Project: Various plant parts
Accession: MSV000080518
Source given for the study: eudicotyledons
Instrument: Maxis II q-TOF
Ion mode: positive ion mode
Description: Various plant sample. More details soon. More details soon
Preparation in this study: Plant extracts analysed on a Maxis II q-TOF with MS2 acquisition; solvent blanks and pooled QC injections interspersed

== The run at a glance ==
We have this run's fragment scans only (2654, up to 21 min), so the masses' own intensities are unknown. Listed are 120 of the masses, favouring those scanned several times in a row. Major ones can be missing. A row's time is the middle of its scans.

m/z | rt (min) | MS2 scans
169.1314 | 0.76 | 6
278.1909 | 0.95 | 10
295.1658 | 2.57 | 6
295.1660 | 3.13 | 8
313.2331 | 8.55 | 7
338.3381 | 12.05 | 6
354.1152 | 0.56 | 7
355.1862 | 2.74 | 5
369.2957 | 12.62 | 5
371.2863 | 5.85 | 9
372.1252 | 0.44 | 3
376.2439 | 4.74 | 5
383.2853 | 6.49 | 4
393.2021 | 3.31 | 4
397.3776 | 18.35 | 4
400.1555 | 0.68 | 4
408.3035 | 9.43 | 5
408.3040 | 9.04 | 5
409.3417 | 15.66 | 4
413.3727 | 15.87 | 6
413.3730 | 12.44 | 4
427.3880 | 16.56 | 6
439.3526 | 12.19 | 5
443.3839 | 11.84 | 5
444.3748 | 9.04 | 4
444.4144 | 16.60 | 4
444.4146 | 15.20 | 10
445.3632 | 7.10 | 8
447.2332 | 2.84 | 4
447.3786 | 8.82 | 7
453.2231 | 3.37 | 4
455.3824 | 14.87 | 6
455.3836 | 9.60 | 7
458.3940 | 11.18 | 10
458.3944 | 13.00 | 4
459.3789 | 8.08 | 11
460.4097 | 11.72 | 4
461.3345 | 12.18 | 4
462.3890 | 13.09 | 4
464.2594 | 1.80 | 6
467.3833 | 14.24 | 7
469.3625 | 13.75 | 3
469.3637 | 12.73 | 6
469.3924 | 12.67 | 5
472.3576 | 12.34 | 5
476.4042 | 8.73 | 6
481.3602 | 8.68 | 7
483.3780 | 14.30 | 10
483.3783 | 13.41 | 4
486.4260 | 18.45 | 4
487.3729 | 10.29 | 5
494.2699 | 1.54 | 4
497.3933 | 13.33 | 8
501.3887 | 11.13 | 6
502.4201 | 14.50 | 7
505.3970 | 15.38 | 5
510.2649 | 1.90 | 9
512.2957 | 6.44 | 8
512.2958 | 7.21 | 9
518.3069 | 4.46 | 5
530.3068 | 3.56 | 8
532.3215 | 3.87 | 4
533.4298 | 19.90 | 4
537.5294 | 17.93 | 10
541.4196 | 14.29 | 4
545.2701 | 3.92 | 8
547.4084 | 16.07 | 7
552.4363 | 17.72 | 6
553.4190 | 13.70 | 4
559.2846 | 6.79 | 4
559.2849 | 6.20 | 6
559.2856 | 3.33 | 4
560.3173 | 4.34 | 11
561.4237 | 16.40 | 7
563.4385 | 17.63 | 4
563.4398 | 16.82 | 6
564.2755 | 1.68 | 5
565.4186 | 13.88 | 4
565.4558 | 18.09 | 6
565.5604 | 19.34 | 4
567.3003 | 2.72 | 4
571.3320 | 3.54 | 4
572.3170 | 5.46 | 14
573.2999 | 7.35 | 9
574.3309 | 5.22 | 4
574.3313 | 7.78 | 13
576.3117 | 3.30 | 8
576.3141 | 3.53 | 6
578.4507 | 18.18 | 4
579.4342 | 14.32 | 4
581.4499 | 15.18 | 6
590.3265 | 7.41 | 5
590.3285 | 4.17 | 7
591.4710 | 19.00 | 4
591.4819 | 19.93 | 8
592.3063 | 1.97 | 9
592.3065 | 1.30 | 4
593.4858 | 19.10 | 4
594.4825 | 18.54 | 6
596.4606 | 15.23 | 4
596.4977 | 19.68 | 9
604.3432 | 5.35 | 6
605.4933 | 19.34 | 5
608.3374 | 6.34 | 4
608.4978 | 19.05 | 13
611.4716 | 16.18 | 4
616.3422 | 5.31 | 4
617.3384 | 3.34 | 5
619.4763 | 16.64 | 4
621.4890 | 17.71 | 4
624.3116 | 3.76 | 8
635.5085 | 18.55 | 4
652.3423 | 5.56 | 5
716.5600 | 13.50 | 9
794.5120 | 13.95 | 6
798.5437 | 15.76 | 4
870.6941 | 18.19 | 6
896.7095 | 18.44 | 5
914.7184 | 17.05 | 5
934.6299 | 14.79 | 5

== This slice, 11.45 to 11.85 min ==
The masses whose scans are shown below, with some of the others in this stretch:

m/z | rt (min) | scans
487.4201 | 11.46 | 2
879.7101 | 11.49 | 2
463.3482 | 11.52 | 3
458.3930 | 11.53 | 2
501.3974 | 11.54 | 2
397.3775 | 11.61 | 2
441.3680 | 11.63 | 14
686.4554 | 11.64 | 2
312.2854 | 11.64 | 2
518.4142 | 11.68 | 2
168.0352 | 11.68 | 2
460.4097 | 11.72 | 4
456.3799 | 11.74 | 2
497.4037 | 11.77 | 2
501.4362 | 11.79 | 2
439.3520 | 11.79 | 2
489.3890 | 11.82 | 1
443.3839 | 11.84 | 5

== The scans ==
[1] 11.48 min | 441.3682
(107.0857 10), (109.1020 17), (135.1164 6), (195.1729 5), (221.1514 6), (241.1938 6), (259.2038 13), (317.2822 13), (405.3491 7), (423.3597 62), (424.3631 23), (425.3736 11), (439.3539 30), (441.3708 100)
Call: Best ion formula, uncertain: C30H49O2+. Likely class: Prenol lipids. This scan alone may not settle the call.
Peak assignments: 107.0857 = C8H11+ | 109.1020 = C8H13+ | 195.1729 = C13H23O+ | 221.1514 = C14H21O2+ | 241.1938 = C18H25+ | 259.2038 = C18H27O+ loss of C12H22O | 317.2822 = C22H37O+ loss of C8H12O | 405.3491 = C30H45+ loss of 2 H2O | 423.3597 = C30H47O+ loss of H2O | 441.3708 = C30H49O2+ precursor

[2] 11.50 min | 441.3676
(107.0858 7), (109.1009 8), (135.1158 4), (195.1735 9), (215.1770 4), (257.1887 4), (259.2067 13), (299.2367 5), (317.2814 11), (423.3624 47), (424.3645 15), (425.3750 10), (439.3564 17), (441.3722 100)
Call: Composition C30H49O2+; not identified further. This scan alone may not settle the call.
Peak assignments: 107.0858 = C8H11+ | 109.1009 = C8H13+ | 195.1735 = C13H23O+ | 215.1770 = C16H23+ | 257.1887 = C18H25O+ loss of C12H24O | 259.2067 = C18H27O+ loss of C12H22O | 299.2367 = C21H31O+ loss of C9H18O | 317.2814 = C22H37O+ loss of C8H12O | 423.3624 = C30H47O+ loss of H2O | 441.3722 = C30H49O2+ precursor

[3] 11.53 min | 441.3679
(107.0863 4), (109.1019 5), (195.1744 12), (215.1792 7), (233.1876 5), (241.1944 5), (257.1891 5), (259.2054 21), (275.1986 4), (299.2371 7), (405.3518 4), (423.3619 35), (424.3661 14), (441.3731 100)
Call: Composition C30H49O2+; not identified further. This scan alone may not settle the call.
Peak assignments: 107.0863 = C8H11+ | 109.1019 = C8H13+ | 195.1744 = C13H23O+ | 215.1792 = C16H23+ | 233.1876 = C16H25O+ | 241.1944 = C18H25+ | 257.1891 = C18H25O+ loss of C12H24O | 259.2054 = C18H27O+ loss of C12H22O | 275.1986 = C18H27O2+ loss of C12H22 | 299.2371 = C21H31O+ loss of C9H18O | 405.3518 = C30H45+ loss of 2 H2O | 423.3619 = C30H47O+ loss of H2O | 441.3731 = C30H49O2+ precursor

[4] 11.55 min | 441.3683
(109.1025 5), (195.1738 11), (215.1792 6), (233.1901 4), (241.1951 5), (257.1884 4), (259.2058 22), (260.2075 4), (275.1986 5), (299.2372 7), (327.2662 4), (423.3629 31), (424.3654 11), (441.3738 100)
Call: Likely formula C30H48O2 ([M+H]+, ion C30H49O2+). Likely class: Prenol lipids. This scan alone may not settle the call.
Peak assignments: 109.1025 = C8H13+ | 195.1738 = C13H23O+ | 215.1792 = C16H23+ | 233.1901 = C16H25O+ | 241.1951 = C18H25+ | 257.1884 = C18H25O+ loss of C12H24O | 259.2058 = C18H27O+ loss of C12H22O | 275.1986 = C18H27O2+ loss of C12H22 | 299.2372 = C21H31O+ loss of C9H18O | 327.2662 = C23H35O+ loss of C7H14O | 423.3629 = C30H47O+ loss of H2O | 441.3738 = C30H49O2+ precursor

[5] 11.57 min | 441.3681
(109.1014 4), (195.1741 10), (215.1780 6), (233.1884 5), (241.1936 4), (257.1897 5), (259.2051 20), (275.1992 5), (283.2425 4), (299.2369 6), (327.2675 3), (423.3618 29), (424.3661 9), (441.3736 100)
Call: Likely formula C30H48O2 ([M+H]+, ion C30H49O2+). This scan alone may not settle the call.
Peak assignments: 109.1014 = C8H13+ | 195.1741 = C13H23O+ | 215.1780 = C16H23+ | 233.1884 = C16H25O+ | 241.1936 = C18H25+ | 257.1897 = C18H25O+ loss of C12H24O | 259.2051 = C18H27O+ loss of C12H22O | 275.1992 = C18H27O2+ loss of C12H22 | 283.2425 = C21H31+ loss of C9H18O2 | 299.2369 = C21H31O+ loss of C9H18O | 327.2675 = C23H35O+ loss of C7H14O | 423.3618 = C30H47O+ loss of H2O | 441.3736 = C30H49O2+ precursor

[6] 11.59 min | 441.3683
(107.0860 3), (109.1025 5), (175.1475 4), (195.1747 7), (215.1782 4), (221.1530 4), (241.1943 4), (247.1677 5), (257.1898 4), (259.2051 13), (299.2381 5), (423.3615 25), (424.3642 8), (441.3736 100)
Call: Likely formula C30H48O2 ([M+H]+, ion C30H49O2+). Likely class: Prenol lipids. This scan alone may not settle the call.
Peak assignments: 107.0860 = C8H11+ | 109.1025 = C8H13+ | 195.1747 = C13H23O+ | 215.1782 = C16H23+ | 221.1530 = C14H21O2+ | 241.1943 = C18H25+ | 247.1677 = C16H23O2+ loss of C14H26 | 257.1898 = C18H25O+ loss of C12H24O | 259.2051 = C18H27O+ loss of C12H22O | 299.2381 = C21H31O+ loss of C9H18O | 423.3615 = C30H47O+ loss of H2O | 441.3736 = C30H49O2+ precursor

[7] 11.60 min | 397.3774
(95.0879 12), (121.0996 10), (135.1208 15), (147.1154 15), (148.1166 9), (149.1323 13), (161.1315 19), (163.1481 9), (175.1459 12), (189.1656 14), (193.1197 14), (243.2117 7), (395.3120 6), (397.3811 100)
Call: Not annotated.

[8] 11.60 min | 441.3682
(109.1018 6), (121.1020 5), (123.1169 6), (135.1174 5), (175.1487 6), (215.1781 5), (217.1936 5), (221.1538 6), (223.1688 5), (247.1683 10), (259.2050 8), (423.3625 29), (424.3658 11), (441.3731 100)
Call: Best ion formula, uncertain: C30H49O2+.
Peak assignments: 109.1018 = C8H13+ | 215.1781 = C16H23+ | 217.1936 = C16H25+ | 221.1538 = C14H21O2+ | 223.1688 = C14H23O2+ | 247.1683 = C16H23O2+ loss of C14H26 | 259.2050 = C18H27O+ loss of C12H22O | 423.3625 = C30H47O+ loss of H2O | 441.3731 = C30H49O2+ precursor
Candidates, with the chance of each: Protopanaxatriol, CC(C)=CCCC(C)(O)C1CCC2(C)C1C(O)CC1C3(C)CCC(O)C(C)(C)C3C(O)CC12C as [M+H-2H2O]+ (0.07) | Betulinaldehyde, C=C(C)C1CCC2(C=O)CCC3(C)C(CCC4C5(C)CCC(O)C(C)(C)C5CCC43C)C12 as [M+H]+ (0.05) | something else (0.88)

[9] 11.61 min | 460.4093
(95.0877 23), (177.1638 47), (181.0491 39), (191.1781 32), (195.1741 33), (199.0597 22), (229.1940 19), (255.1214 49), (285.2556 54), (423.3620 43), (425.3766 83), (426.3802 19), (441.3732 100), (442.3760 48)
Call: Best ion formula, uncertain: C30H52NO2+. The selected precursor is its M+2 isotope peak.

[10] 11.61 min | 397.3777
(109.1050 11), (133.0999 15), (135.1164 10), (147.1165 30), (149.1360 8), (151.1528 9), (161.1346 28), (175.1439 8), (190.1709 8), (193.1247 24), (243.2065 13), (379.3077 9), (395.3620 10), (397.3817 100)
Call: Best ion formula, uncertain: C29H49+. This scan alone may not settle the call.

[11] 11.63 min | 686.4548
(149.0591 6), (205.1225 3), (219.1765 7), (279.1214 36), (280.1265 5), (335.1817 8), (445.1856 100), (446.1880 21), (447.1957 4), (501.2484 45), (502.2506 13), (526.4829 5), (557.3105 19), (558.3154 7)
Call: Best ion formula, uncertain: C40H64NO8+.
Peak assignments: 149.0591 = C9H9O2+ | 219.1765 = C15H23O+ | 279.1214 = C15H19O5+ | 445.1856 = C24H29O8+ | 501.2484 = C28H37O8+ loss of C12H27N | 557.3105 = C32H45O8+ loss of C8H19N
Candidates for C40H60O8 [M+NH4]+, with the chance of each: CC(C)(C)c1cc(CCC(=O)OCC2(COC(=O)CCc3cc(C(C)(C)C)c(O)c(C(C)(C)C)c3)COCOC2)cc(C(C)(C)C)c1O (in silico) (0.20) | something else (0.80)

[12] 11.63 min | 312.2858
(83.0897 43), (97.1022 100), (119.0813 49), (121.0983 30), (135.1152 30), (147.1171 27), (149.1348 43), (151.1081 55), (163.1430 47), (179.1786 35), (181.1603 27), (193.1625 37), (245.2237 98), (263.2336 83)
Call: Best ion formula, uncertain: C19H38NO2+. This scan alone may not settle the call.

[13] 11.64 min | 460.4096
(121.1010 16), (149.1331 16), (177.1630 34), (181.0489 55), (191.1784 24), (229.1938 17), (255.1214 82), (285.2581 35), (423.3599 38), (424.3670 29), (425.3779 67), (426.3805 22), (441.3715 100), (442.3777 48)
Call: No annotation.

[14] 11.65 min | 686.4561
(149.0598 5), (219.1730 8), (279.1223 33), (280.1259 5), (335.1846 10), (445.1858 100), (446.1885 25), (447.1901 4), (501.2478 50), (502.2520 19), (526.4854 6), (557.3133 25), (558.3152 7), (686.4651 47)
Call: Best ion formula, uncertain: C40H64NO8+.
Peak assignments: 149.0598 = C9H9O2+ | 219.1730 = C15H23O+ | 279.1223 = C15H19O5+ | 335.1846 = C19H27O5+ | 445.1858 = C24H29O8+ | 501.2478 = C28H37O8+ loss of C12H27N | 557.3133 = C32H45O8+ loss of C8H19N | 686.4651 = C40H64NO8+ precursor
Candidates for C40H60O8 [M+NH4]+, with the chance of each: CC(C)(C)c1cc(CCC(=O)OCC2(COC(=O)CCc3cc(C(C)(C)C)c(O)c(C(C)(C)C)c3)COCOC2)cc(C(C)(C)C)c1O (in silico) (0.20) | something else (0.80)

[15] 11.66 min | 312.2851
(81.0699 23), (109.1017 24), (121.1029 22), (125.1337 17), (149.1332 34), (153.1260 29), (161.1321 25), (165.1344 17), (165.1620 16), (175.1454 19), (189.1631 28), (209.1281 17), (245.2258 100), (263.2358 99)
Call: Small ions: 109.1017 C8H13+.

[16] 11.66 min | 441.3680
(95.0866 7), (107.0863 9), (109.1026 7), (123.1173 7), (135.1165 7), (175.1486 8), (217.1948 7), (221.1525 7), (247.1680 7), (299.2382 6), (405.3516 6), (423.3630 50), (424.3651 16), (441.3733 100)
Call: Composition C30H49O2+; not identified further. This scan alone may not settle the call.
Peak assignments: 95.0866 = C7H11+ | 107.0863 = C8H11+ | 109.1026 = C8H13+ | 217.1948 = C16H25+ | 221.1525 = C14H21O2+ | 247.1680 = C16H23O2+ loss of C14H26 | 299.2382 = C21H31O+ loss of C9H18O | 405.3516 = C30H45+ loss of 2 H2O | 423.3630 = C30H47O+ loss of H2O | 441.3733 = C30H49O2+ precursor

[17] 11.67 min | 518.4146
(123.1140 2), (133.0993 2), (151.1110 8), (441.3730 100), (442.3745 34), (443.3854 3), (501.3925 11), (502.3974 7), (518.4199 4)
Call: Likely formula C32H52O4 ([M+NH4]+, ion C32H56NO4+). This scan alone may not settle the call.
Peak assignments: 151.1110 = C10H15O+ | 441.3730 = C30H49O2+ loss of C2H7NO2 | 501.3925 = C32H53O4+ loss of NH3 | 518.4199 = C32H56NO4+ precursor

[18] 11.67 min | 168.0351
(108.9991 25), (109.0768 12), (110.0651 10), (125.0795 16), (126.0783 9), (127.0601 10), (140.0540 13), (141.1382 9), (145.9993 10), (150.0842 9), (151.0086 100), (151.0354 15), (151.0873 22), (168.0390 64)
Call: Losses from the precursor: NH3 to 151.0086.

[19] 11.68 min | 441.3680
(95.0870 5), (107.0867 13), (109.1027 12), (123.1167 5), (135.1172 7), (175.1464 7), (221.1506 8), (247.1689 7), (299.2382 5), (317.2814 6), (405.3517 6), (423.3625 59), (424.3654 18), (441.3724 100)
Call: Best ion formula, uncertain: C30H49O2+.
Peak assignments: 95.0870 = C7H11+ | 107.0867 = C8H11+ | 109.1027 = C8H13+ | 221.1506 = C14H21O2+ | 247.1689 = C16H23O2+ loss of C14H26 | 299.2382 = C21H31O+ loss of C9H18O | 317.2814 = C22H37O+ loss of C8H12O | 405.3517 = C30H45+ loss of 2 H2O | 423.3625 = C30H47O+ loss of H2O | 441.3724 = C30H49O2+ precursor

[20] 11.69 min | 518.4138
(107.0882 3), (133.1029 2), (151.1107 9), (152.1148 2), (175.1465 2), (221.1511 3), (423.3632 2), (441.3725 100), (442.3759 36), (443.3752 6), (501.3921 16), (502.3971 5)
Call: Likely formula C32H52O4 ([M+NH4]+, ion C32H56NO4+). This scan alone may not settle the call.
Peak assignments: 151.1107 = C10H15O+ | 441.3725 = C30H49O2+ loss of C2H7NO2 | 501.3921 = C32H53O4+ loss of NH3

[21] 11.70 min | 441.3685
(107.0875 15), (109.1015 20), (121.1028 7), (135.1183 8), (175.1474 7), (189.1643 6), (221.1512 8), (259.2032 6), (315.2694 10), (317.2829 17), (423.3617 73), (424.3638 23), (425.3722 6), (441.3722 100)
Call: Best ion formula, uncertain: C30H49O2+.
Peak assignments: 109.1015 = C8H13+ | 189.1643 = C14H21+ | 221.1512 = C14H21O2+ | 259.2032 = C18H27O+ loss of C12H22O | 315.2694 = C22H35O+ loss of C8H14O | 317.2829 = C22H37O+ loss of C8H12O | 423.3617 = C30H47O+ loss of H2O | 441.3722 = C30H49O2+ precursor

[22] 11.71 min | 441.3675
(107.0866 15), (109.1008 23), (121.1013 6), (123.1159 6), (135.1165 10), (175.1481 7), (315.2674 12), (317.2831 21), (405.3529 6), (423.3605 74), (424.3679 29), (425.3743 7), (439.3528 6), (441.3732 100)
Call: Best ion formula, uncertain: C30H49O2+.
Peak assignments: 107.0866 = C8H11+ | 109.1008 = C8H13+ | 315.2674 = C22H35O+ loss of C8H14O | 317.2831 = C22H37O+ loss of C8H12O | 405.3529 = C30H45+ loss of 2 H2O | 423.3605 = C30H47O+ loss of H2O | 441.3732 = C30H49O2+ precursor

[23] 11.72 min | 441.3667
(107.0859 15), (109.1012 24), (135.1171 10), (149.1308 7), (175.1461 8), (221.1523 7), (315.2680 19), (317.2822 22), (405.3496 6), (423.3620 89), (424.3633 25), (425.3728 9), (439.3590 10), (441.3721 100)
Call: Best ion formula, uncertain: C30H49O2+.
Peak assignments: 107.0859 = C8H11+ | 109.1012 = C8H13+ | 221.1523 = C14H21O2+ | 315.2680 = C22H35O+ loss of C8H14O | 317.2822 = C22H37O+ loss of C8H12O | 405.3496 = C30H45+ loss of 2 H2O | 423.3620 = C30H47O+ loss of H2O | 441.3721 = C30H49O2+ precursor

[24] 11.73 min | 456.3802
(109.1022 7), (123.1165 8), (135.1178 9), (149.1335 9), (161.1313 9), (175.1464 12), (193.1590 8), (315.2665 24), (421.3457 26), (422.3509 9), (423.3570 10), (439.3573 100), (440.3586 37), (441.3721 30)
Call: Losses from the precursor: H2O + NH3 to 421.3457. Ranked ion formulas (unconfirmed): C25H50N3O4+, score 0.62. If right, neutral C25H49N3O4, [M+H]+. Under C25H50N3O4+: fragments: 439.3573 C25H47N2O4+, 421.3457 C25H45N2O3+, 193.1590 C13H21O+, 109.1022 C8H13+.

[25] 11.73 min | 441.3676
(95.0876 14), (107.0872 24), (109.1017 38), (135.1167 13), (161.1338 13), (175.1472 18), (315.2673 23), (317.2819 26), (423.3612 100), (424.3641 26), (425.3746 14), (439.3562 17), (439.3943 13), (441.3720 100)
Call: Best ion formula, uncertain: C30H49O2+.
Peak assignments: 107.0872 = C8H11+ | 109.1017 = C8H13+ | 315.2673 = C22H35O+ loss of C8H14O | 317.2819 = C22H37O+ loss of C8H12O | 423.3612 = C30H47O+ loss of H2O | 441.3720 = C30H49O2+ precursor

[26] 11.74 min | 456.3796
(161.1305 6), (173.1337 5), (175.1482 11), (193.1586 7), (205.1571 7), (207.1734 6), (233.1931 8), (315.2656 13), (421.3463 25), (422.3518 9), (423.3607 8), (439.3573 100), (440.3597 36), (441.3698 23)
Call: Ranked ion formulas (unconfirmed): C25H50N3O4+, score 0.33; C30H50NO2+, score 0.22.

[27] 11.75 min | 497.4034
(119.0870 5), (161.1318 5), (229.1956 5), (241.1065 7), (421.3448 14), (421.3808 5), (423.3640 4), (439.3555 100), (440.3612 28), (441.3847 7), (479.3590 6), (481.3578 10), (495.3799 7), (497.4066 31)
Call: Ranked ion formulas (unconfirmed): C27H53N4O4+, score 0.14.

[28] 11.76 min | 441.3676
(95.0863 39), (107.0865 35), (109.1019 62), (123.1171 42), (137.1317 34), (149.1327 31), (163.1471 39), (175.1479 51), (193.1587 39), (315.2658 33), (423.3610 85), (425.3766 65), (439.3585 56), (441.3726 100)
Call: Composition C30H49O2+; not identified further. This scan alone may not settle the call.
Peak assignments: 95.0863 = C7H11+ | 107.0865 = C8H11+ | 109.1019 = C8H13+ | 137.1317 = C10H17+ | 193.1587 = C13H21O+ | 315.2658 = C22H35O+ loss of C8H14O | 423.3610 = C30H47O+ loss of H2O | 441.3726 = C30H49O2+ precursor

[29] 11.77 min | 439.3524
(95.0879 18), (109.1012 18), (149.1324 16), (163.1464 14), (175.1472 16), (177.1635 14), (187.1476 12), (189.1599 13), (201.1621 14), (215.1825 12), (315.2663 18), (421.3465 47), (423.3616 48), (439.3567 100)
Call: Best ion formula, uncertain: C30H47O2+. This scan alone may not settle the call.
Peak assignments: 109.1012 = C8H13+ | 177.1635 = C13H21+ | 187.1476 = C14H19+ | 201.1621 = C15H21+ | 315.2663 = C22H35O+ loss of C8H12O | 421.3465 = C30H45O+ loss of H2O | 439.3567 = C30H47O2+ precursor

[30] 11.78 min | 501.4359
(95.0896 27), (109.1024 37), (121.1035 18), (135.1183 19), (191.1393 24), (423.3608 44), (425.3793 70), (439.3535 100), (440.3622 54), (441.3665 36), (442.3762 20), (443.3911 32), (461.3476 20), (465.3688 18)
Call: Small ions: 109.1024 C8H13+. Ranked ion formulas (unconfirmed): C33H57O3+, score 0.24.

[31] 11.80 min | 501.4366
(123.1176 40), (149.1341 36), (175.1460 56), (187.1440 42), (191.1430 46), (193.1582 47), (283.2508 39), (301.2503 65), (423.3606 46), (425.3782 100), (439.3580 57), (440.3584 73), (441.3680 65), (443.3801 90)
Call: Not annotated.

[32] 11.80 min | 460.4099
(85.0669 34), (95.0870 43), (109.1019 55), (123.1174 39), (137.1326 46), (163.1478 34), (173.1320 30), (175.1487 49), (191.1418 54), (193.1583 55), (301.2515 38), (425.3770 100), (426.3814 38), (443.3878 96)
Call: Small ions: 109.1019 C8H13+, 95.0870 C7H11+. Ranked ion formulas (unconfirmed): C30H54NO2+, score 0.24.

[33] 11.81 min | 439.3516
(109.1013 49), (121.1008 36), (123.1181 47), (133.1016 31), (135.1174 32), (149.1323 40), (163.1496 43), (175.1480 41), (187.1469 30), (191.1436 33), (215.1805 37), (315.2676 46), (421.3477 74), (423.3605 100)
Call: Best ion formula, uncertain: C30H47O2+. This scan alone may not settle the call.
Peak assignments: 109.1013 = C8H13+ | 133.1016 = C10H13+ | 187.1469 = C14H19+ | 191.1436 = C13H19O+ | 215.1805 = C16H23+ | 315.2676 = C22H35O+ loss of C8H12O | 421.3477 = C30H45O+ loss of H2O

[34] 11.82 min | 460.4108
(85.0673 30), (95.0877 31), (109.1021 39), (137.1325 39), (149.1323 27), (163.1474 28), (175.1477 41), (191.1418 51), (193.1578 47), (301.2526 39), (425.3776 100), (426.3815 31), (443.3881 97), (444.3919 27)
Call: Best ion formula, uncertain: C30H54NO2+. Another ion of the same compound would help confirm this.
Peak assignments: 109.1021 = C8H13+ | 137.1325 = C10H17+ | 191.1418 = C13H19O+ | 193.1578 = C13H21O+ | 301.2526 = C21H33O+ loss of C9H21NO | 425.3776 = C30H49O+ loss of H2O + NH3 | 443.3881 = C30H51O2+ loss of NH3

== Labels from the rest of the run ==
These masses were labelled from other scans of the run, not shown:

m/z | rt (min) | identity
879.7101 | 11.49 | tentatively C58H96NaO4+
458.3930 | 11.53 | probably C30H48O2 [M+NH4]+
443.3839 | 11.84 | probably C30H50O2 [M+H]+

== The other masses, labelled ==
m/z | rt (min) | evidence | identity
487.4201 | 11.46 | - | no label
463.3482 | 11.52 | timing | probably [M+Na]+ of the molecule that gives 458.3930 (C30H48O2)
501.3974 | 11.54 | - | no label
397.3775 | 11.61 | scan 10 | tentatively C29H49+
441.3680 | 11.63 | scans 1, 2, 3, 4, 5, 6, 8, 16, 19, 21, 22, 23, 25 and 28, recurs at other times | probably C30H48O2 [M+H]+ (perhaps background, or a peak's tail)
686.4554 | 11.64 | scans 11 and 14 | tentatively C40H64NO8+
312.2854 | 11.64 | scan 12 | tentatively C19H38NO2+
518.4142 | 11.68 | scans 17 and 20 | probably C32H52O4 [M+NH4]+
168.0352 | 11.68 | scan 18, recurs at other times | no label (perhaps background, or a peak's tail)
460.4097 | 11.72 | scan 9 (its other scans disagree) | perhaps an isotope peak of C30H52NO2+
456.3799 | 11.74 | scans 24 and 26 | no label
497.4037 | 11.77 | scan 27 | no label
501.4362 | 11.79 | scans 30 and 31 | no label
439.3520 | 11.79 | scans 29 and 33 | tentatively C30H47O2+
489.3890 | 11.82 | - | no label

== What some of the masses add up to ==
- At 11.53 min, 2 masses probably come from one molecule, C30H48O2: 458.3930 [M+NH4]+ and 463.3482 [M+Na]+.